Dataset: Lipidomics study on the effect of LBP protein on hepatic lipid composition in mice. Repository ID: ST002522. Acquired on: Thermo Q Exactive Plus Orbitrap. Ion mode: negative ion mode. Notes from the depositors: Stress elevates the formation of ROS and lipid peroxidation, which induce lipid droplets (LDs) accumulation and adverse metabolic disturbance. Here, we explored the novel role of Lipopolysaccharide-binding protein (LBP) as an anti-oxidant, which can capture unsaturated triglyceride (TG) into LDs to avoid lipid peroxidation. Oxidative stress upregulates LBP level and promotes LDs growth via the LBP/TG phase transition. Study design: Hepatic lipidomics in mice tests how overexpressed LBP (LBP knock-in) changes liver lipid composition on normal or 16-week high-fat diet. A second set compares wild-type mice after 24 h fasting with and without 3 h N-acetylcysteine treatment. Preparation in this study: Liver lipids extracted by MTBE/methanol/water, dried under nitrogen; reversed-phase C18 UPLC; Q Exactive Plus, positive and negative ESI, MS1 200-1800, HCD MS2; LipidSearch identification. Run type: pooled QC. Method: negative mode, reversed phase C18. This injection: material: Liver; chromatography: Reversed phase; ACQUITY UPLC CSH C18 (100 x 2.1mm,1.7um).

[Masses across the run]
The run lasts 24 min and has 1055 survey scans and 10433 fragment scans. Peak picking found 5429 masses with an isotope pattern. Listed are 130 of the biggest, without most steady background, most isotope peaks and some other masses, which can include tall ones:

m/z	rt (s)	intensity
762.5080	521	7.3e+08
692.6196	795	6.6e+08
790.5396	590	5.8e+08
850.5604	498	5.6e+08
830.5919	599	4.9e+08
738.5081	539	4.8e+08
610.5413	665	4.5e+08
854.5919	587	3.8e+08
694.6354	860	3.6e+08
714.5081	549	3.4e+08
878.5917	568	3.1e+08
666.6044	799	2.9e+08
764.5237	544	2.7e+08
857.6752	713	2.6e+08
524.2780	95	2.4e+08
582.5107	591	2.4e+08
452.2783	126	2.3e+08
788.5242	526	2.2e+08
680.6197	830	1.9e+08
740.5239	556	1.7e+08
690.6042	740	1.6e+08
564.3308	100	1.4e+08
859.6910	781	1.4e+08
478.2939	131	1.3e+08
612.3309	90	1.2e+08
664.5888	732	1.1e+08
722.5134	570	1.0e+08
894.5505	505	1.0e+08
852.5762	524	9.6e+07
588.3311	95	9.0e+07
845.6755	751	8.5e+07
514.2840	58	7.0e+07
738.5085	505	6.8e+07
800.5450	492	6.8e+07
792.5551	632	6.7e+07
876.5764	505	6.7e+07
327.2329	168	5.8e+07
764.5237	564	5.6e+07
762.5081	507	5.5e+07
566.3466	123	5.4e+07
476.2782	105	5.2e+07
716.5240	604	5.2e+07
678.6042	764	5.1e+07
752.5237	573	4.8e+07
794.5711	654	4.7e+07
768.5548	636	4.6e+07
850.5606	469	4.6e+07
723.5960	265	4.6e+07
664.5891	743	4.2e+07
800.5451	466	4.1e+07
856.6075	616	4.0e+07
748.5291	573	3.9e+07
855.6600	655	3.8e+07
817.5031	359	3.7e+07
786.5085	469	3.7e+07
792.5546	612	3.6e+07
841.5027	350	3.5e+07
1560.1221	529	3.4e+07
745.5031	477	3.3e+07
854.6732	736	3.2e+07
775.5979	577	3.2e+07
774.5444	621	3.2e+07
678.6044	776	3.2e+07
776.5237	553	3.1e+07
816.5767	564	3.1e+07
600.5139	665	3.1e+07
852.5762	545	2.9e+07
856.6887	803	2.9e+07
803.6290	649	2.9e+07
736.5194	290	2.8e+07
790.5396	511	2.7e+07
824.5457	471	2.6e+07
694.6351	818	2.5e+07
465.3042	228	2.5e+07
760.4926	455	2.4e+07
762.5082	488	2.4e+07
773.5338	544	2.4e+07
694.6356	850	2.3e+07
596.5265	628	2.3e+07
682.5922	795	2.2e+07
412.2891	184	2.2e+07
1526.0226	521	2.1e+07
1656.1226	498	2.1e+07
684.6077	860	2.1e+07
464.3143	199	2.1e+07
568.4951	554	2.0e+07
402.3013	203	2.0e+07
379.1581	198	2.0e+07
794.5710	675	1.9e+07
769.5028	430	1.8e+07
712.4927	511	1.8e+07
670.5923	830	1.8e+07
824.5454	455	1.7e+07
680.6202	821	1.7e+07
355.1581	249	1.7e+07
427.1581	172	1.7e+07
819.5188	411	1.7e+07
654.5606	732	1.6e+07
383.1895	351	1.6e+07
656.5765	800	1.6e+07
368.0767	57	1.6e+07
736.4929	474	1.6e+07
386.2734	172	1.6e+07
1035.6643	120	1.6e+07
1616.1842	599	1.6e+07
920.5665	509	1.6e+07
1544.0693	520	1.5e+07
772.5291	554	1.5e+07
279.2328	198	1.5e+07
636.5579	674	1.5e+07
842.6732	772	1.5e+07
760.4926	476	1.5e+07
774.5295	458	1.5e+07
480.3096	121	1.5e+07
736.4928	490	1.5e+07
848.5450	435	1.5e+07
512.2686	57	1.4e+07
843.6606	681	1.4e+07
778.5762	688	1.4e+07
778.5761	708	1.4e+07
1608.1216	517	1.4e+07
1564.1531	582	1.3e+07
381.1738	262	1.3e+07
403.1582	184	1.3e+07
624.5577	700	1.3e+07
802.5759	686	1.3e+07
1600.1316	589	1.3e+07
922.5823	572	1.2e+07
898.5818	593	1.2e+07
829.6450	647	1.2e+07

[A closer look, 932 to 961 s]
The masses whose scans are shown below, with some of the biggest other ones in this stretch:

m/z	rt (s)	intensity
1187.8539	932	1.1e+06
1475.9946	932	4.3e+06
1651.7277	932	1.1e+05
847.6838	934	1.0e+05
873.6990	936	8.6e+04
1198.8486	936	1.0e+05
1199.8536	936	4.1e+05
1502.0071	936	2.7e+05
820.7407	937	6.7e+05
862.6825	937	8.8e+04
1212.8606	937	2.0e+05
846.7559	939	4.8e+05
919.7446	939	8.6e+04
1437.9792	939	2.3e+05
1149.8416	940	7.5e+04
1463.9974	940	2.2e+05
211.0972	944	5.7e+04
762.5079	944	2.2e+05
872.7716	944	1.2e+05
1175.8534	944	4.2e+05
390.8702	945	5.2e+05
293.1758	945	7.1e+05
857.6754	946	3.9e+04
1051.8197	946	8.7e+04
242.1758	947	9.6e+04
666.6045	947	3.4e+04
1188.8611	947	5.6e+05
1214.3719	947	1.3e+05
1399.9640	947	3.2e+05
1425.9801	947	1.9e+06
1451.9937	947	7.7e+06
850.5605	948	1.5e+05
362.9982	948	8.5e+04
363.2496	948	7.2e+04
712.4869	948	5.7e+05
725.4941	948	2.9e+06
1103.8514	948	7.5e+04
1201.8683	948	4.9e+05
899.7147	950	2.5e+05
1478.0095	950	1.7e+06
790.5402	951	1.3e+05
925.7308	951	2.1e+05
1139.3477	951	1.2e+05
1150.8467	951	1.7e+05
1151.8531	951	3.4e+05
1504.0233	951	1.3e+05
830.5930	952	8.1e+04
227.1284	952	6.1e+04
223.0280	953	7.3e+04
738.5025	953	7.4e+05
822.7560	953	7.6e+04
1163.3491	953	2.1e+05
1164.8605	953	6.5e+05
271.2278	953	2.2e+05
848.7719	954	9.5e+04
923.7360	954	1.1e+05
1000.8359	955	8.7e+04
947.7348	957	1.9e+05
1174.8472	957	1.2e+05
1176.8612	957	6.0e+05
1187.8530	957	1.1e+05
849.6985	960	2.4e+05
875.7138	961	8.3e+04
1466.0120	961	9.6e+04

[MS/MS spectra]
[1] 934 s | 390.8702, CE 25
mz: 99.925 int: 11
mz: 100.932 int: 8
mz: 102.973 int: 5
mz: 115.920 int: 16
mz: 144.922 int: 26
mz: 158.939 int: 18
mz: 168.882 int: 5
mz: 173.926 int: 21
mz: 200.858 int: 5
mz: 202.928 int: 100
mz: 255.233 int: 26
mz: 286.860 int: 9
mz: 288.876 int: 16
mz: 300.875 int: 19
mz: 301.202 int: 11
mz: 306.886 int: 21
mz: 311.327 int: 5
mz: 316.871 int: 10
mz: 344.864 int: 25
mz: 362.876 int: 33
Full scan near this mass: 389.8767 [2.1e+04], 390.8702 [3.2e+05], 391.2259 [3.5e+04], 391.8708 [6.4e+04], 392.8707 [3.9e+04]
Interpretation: Reads as inorganic or metal-containing ion.

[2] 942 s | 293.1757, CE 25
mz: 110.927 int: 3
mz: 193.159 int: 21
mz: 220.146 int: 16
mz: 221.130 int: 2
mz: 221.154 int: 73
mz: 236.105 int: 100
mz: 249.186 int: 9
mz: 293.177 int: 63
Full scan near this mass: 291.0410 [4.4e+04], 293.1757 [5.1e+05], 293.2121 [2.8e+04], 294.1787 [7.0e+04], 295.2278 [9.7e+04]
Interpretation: Likely formula C17H26O4 ([M-H]-, ion C17H25O4-).
Assigned peaks:
193.159: C13H21O-
220.146: C14H20O2-•
221.154: C14H21O2- (loss of C3H4O2)
236.105: C13H16O4-•
249.186: C16H25O2- (loss of CO2)
293.177: C17H25O4- (precursor)
Structure candidates for C17H26O4 [M-H]-, most likely first:
0.36 CC(C)(C)C1=CC(O)(CCC(=O)O)C=C(C(C)(C)C)C1=O
0.04 CCOC(=O)C1=CC(O)(C(C)(C)C)C(=O)C(C(C)(C)C)=C1
0.04 (3,5-ditert-butyl-4-hydroxyphenyl) 3-hydroxypropanoate, CC(C)(C)c1cc(OC(=O)CCO)cc(C(C)(C)C)c1O
0.56 none of these

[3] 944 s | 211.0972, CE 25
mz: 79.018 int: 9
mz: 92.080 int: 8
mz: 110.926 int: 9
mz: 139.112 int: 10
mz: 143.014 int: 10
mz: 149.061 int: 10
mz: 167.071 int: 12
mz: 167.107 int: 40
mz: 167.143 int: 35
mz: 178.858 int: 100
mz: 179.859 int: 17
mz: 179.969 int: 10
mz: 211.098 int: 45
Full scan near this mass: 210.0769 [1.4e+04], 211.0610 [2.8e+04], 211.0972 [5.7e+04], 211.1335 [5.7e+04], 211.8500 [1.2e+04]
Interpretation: Mass differences fit CO2 to 167.107. The spectrum may be mixed.

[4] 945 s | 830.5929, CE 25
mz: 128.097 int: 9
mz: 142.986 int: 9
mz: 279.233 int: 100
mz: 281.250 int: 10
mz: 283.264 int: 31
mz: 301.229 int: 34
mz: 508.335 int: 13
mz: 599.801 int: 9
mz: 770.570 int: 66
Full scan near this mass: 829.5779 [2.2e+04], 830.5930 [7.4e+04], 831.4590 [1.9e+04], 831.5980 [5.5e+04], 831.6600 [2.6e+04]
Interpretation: Lipid: PC 18:0_18:2 (C44H84NO8P, [M+HCOO]-).
Assigned peaks:
279.233: C18H31O2-
283.264: C18H35O2-
770.570: C43H81NO8P- (loss of C2H4O2)

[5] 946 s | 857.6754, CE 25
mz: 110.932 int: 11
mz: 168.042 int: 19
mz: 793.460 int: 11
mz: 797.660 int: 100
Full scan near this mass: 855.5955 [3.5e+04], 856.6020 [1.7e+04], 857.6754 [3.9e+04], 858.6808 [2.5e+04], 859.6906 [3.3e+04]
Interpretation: Best ion formula, uncertain: C48H94N2O8P-.

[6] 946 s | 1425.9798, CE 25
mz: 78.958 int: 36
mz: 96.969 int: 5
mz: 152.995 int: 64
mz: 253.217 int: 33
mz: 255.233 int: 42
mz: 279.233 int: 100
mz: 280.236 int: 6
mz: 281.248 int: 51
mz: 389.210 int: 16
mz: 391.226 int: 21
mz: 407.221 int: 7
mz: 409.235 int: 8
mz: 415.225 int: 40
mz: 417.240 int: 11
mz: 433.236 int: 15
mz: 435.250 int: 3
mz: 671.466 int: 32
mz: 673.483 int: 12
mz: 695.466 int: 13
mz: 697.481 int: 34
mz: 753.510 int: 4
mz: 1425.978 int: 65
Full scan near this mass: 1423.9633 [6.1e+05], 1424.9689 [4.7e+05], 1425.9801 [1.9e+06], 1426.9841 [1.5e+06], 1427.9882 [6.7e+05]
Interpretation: Best ion formula, uncertain: C79H143O17P2-. Class: Glycerophospholipids.
Assigned peaks:
152.995: C3H6O5P-
253.217: C16H29O2-
255.233: C16H31O2-
279.233: C18H31O2-
281.248: C18H33O2-
389.210: C19H34O6P-
391.226: C19H36O6P-
407.221: C19H36O7P-
409.235: C19H38O7P-
415.225: C21H36O6P-
417.240: C21H38O6P-
433.236: C21H38O7P-
1425.978: C79H143O17P2- (precursor)

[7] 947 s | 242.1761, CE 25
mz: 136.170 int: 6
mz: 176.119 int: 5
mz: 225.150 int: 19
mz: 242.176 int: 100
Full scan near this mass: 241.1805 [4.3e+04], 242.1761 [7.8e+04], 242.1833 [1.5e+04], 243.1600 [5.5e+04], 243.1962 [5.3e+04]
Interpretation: Composition C13H24NO3-; not identified further.
Assigned peaks:
225.150: C13H21O3- (loss of NH3)
242.176: C13H24NO3- (precursor)

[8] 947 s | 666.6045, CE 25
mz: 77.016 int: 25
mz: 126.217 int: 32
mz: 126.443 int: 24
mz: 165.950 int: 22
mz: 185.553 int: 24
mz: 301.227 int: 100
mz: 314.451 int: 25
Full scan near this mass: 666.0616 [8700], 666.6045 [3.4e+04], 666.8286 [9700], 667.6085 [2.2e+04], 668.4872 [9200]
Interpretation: Composition C41H80NO5-; not identified further. This scan alone may not settle the call. Much of the strong signal is not assigned to this ion.

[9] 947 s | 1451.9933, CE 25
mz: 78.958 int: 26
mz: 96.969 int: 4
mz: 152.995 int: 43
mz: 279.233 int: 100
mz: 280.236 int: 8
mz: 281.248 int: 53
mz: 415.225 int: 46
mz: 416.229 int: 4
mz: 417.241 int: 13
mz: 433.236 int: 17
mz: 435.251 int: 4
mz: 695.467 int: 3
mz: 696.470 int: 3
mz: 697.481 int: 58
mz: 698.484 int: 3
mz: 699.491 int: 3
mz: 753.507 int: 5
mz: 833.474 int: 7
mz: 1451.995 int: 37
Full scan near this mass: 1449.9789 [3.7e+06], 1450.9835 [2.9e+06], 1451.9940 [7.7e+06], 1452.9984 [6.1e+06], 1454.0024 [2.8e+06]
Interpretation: Best ion formula, uncertain: C81H145O17P2-.
Assigned peaks:
152.995: C3H6O5P-
279.233: C18H31O2-
281.248: C18H33O2-
415.225: C21H36O6P-
417.241: C21H38O6P-
433.236: C21H38O7P-
1451.995: C81H145O17P2- (precursor)

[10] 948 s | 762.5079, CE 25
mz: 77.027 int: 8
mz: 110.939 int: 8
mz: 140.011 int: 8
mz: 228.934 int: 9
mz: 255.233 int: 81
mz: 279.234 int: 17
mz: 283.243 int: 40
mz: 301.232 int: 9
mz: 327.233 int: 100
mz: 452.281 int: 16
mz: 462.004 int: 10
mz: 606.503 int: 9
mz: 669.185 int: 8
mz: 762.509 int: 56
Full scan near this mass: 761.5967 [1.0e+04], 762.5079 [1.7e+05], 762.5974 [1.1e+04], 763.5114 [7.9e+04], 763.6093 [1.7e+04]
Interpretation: The fragments point to phosphatidylethanolamine: PE 16:0_22:6, C43H74NO8P, [M-H]-.
Assigned peaks:
140.011: C2H7NO4P-
255.233: C16H31O2-
283.243: C21H31-
327.233: C22H31O2-
452.281: C28H38NO4-
606.503: C37H69NO3P-
762.509: C43H73NO8P- (precursor)

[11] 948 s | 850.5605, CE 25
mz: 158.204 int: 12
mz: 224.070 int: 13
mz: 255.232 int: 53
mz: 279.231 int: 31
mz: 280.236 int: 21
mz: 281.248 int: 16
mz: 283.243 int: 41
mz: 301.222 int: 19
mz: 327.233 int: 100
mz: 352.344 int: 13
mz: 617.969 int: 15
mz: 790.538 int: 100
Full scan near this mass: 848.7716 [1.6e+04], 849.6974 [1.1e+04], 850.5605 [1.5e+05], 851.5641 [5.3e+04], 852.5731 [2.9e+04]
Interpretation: phosphatidylcholine; PC 16:0_22:6; C46H80NO8P; [M+HCOO]-.
Assigned peaks:
224.070: C7H15NO5P-
255.232: C16H31O2-
281.248: C18H33O2-
283.243: C21H31-
327.233: C22H31O2-
790.538: C45H77NO8P- (loss of C2H4O2)

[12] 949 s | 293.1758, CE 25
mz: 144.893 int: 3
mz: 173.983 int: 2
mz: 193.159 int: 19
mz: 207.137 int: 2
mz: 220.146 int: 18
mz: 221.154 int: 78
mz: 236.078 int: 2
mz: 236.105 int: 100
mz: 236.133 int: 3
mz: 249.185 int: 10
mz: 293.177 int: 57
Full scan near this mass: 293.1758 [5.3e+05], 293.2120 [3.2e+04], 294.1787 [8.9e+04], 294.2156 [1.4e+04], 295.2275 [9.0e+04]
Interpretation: Composition C17H25O4-; not identified further.
Assigned peaks:
193.159: C13H21O-
220.146: C14H20O2-•
221.154: C14H21O2- (loss of C3H4O2)
236.105: C13H16O4-•
249.185: C16H25O2- (loss of CO2)
293.177: C17H25O4- (precursor)

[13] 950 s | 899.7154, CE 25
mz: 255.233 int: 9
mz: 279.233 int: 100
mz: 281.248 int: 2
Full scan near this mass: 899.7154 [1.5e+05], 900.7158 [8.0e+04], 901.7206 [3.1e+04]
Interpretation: Best ion formula, uncertain: C59H95O6-.
Assigned peaks:
255.233: C16H31O2-
279.233: C18H31O2-

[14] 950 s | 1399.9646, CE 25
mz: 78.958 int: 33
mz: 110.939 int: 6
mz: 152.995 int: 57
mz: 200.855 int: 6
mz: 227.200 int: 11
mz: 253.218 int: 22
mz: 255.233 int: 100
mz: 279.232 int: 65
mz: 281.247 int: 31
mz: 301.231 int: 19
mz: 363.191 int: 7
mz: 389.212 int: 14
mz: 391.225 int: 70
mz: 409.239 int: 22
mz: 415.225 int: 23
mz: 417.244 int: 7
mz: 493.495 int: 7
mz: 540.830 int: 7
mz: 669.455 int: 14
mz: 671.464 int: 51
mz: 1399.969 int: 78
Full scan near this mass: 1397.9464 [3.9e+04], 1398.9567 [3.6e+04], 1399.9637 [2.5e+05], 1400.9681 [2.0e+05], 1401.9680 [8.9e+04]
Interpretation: A weak lead: CL 68:4, C77H142O17P2, [M-H]-.
Assigned peaks:
152.995: C3H6O5P-
253.218: C16H29O2-
255.233: C16H31O2-
279.232: C18H31O2-
389.212: C26H29O3-
391.225: C19H36O6P-
409.239: C26H33O4-
415.225: C21H36O6P-
417.244: C28H33O3-
1399.969: C77H141O17P2- (precursor)

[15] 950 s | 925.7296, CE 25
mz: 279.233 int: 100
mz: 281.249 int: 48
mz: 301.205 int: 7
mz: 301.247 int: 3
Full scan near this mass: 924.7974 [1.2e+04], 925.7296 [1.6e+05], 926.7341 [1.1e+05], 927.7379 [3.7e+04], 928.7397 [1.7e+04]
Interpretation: Likely formula C61H98O6 ([M-H]-, ion C61H97O6-). Class: Glycerolipids.
Assigned peaks:
279.233: C18H31O2-
281.249: C18H33O2-

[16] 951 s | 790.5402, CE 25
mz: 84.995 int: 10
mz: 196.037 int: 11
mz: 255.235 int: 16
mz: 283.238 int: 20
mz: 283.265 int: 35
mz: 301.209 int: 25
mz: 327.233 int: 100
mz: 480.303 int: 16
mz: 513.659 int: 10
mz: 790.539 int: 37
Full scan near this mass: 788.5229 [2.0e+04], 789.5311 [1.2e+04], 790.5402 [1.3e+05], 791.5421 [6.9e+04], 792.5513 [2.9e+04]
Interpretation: Lipid: PE 18:0_22:6 (C45H78NO8P, [M-H]-).
Assigned peaks:
196.037: C5H11NO5P-
283.265: C18H35O2-
327.233: C22H31O2-
790.539: C45H77NO8P- (precursor)

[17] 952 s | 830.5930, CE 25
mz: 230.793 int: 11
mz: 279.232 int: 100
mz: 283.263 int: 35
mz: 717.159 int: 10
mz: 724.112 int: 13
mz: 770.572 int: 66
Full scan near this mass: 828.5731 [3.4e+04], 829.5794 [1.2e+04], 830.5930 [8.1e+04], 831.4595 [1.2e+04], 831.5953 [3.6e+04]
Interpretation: Fragments are those of a phosphatidylcholine. Mass fits PC 18:0_18:2, C44H84NO8P, as [M+HCOO]-. Chain lengths come from the fragments; sn-positions and double-bond positions are open.
Assigned peaks:
279.232: C18H31O2-
283.263: C18H35O2-

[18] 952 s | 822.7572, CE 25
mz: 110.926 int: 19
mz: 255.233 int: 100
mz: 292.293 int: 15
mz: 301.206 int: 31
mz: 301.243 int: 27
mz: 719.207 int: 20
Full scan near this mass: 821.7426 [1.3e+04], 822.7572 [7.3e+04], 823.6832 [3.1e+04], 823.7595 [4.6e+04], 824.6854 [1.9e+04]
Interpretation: Best ion formula, uncertain: C51H100NO6-. This scan alone may not settle the call.

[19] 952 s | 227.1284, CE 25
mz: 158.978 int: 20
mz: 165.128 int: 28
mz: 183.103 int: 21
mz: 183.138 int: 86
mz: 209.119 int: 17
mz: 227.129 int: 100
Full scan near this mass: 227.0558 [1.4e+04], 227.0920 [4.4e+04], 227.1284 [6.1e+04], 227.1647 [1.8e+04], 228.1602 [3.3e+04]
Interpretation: A weak lead: FA 12:2;O2, C12H20O4, [M-H]-. The spectrum may be mixed.
Assigned peaks:
165.128: C11H17O- (loss of CH2O3)
183.103: C10H15O3- (loss of C2H4O)
183.138: C11H19O2- (loss of CO2)
209.119: C12H17O3- (loss of H2O)
227.129: C12H19O4- (precursor)

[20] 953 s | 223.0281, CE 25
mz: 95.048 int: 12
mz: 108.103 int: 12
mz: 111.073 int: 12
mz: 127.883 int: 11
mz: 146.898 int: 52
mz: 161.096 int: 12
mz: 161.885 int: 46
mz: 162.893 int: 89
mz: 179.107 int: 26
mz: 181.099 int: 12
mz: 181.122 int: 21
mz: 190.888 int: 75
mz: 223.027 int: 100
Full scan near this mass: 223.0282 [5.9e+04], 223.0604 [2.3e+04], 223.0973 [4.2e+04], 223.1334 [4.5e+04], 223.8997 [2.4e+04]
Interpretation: Reads as inorganic or metal-containing ion. The spectrum may be mixed.

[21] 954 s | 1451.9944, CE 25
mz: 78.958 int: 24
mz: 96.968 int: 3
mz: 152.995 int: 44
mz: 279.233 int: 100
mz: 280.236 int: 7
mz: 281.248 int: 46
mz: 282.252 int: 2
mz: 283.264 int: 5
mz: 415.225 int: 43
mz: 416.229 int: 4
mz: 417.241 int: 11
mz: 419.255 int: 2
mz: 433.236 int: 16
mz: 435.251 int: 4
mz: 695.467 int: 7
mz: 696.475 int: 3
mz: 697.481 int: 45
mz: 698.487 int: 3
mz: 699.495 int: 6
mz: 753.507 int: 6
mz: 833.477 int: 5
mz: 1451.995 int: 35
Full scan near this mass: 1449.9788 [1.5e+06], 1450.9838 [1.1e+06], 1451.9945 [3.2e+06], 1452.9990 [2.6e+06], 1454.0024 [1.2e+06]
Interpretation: Best ion formula, uncertain: C81H145O17P2-.
Assigned peaks:
152.995: C3H6O5P-
279.233: C18H31O2-
281.248: C18H33O2-
283.264: C18H35O2-
415.225: C21H36O6P-
417.241: C21H38O6P-
433.236: C21H38O7P-
1451.995: C81H145O17P2- (precursor)

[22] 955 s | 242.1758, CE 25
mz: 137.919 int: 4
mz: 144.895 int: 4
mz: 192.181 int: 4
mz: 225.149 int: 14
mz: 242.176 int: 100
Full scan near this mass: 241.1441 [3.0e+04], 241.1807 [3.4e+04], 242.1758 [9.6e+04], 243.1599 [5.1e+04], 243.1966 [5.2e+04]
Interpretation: Likely formula C13H25NO3 ([M-H]-, ion C13H24NO3-). Class: Fatty Acyls. This scan alone may not settle the call.
Assigned peaks:
225.149: C13H21O3- (loss of NH3)
242.176: C13H24NO3- (precursor)

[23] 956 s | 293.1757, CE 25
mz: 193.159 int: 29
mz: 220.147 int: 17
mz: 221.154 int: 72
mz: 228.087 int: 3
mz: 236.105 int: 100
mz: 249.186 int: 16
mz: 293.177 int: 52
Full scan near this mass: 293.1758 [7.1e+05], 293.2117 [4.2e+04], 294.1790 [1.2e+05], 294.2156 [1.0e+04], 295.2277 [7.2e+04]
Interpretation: Composition C17H25O4-; not identified further.
Assigned peaks:
193.159: C13H21O-
220.147: C14H20O2-•
221.154: C14H21O2- (loss of C3H4O2)
236.105: C13H16O4-•
249.186: C16H25O2- (loss of CO2)
293.177: C17H25O4- (precursor)

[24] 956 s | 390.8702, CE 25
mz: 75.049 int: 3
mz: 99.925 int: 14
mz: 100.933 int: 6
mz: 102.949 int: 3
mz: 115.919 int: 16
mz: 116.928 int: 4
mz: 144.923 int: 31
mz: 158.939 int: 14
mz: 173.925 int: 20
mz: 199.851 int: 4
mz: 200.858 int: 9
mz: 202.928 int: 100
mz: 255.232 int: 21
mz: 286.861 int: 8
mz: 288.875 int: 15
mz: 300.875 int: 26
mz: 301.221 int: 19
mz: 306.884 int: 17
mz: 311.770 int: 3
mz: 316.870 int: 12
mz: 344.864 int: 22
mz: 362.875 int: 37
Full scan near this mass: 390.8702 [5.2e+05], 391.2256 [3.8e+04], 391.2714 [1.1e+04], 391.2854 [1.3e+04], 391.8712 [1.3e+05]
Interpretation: Reads as inorganic or metal-containing ion.

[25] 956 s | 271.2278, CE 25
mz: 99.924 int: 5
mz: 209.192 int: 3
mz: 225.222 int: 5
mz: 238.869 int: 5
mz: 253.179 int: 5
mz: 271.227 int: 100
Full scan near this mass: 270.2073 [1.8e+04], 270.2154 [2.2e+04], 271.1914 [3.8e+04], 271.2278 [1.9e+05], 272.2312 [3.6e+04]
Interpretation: Best ion formula, uncertain: C16H31O3-. This scan alone may not settle the call.

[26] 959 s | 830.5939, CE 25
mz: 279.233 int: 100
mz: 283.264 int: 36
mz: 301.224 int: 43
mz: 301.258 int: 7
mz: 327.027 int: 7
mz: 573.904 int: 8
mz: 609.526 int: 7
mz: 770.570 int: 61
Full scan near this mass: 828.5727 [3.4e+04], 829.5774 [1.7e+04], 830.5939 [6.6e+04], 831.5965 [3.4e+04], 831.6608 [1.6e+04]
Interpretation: PC 18:0_18:2, C44H84NO8P, [M+HCOO]-; phosphatidylcholine by its class-specific fragments.
Assigned peaks:
279.233: C18H31O2-
283.264: C18H35O2-
327.027: C13H12O8P-
770.570: C43H81NO8P- (loss of C2H4O2)

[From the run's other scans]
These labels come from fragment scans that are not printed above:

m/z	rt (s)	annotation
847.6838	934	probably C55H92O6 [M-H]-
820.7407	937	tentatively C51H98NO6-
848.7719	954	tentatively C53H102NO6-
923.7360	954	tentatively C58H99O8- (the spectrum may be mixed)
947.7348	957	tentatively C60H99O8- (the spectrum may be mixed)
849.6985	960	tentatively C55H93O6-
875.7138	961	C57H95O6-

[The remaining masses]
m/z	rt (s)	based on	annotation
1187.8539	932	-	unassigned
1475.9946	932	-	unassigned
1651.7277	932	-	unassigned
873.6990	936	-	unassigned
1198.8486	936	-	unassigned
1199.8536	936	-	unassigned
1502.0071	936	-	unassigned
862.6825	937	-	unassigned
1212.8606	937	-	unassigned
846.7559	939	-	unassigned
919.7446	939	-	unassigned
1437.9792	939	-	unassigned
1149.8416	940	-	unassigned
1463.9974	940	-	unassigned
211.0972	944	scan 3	unassigned
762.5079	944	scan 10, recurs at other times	PE 16:0_22:6, C43H74NO8P [M-H]- (perhaps background, or a peak's tail)
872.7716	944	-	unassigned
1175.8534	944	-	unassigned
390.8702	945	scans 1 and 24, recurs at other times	probably an inorganic or metal-containing ion (perhaps background, or a peak's tail)
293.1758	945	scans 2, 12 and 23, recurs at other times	probably C17H26O4 [M-H]- (perhaps background, or a peak's tail)
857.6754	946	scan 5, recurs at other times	tentatively C48H94N2O8P- (perhaps background, or a peak's tail)
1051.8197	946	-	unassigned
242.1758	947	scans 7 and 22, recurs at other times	probably C13H25NO3 [M-H]- (perhaps background, or a peak's tail)
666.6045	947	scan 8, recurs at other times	probably C41H80NO5- (the spectrum may be mixed) (perhaps background, or a peak's tail)
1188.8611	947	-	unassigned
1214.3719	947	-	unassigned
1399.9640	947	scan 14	tentatively CL 68:4, C77H142O17P2 [M-H]-
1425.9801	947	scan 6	tentatively C79H143O17P2-
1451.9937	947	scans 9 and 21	tentatively C81H145O17P2-
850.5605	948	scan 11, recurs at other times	PC 16:0_22:6, C46H80NO8P [M+HCOO]- (perhaps background, or a peak's tail)
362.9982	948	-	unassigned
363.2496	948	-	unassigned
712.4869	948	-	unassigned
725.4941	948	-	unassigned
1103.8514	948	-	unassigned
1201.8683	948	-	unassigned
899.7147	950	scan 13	tentatively C59H95O6-
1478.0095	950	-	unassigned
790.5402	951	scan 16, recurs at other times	PE 18:0_22:6, C45H78NO8P [M-H]- (perhaps background, or a peak's tail)
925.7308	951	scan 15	probably C61H98O6 [M-H]-
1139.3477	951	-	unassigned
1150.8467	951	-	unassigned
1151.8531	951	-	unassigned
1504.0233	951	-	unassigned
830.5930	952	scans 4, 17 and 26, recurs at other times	PC 18:0_18:2, C44H84NO8P [M+HCOO]- (perhaps background, or a peak's tail)
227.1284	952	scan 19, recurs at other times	tentatively FA 12:2;O2, C12H20O4 [M-H]- (the spectrum may be mixed) (perhaps background, or a peak's tail)
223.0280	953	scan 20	probably an inorganic or metal-containing ion
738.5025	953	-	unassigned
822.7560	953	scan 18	tentatively C51H100NO6-
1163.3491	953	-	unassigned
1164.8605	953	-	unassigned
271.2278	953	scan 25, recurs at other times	tentatively C16H31O3- (perhaps background, or a peak's tail)
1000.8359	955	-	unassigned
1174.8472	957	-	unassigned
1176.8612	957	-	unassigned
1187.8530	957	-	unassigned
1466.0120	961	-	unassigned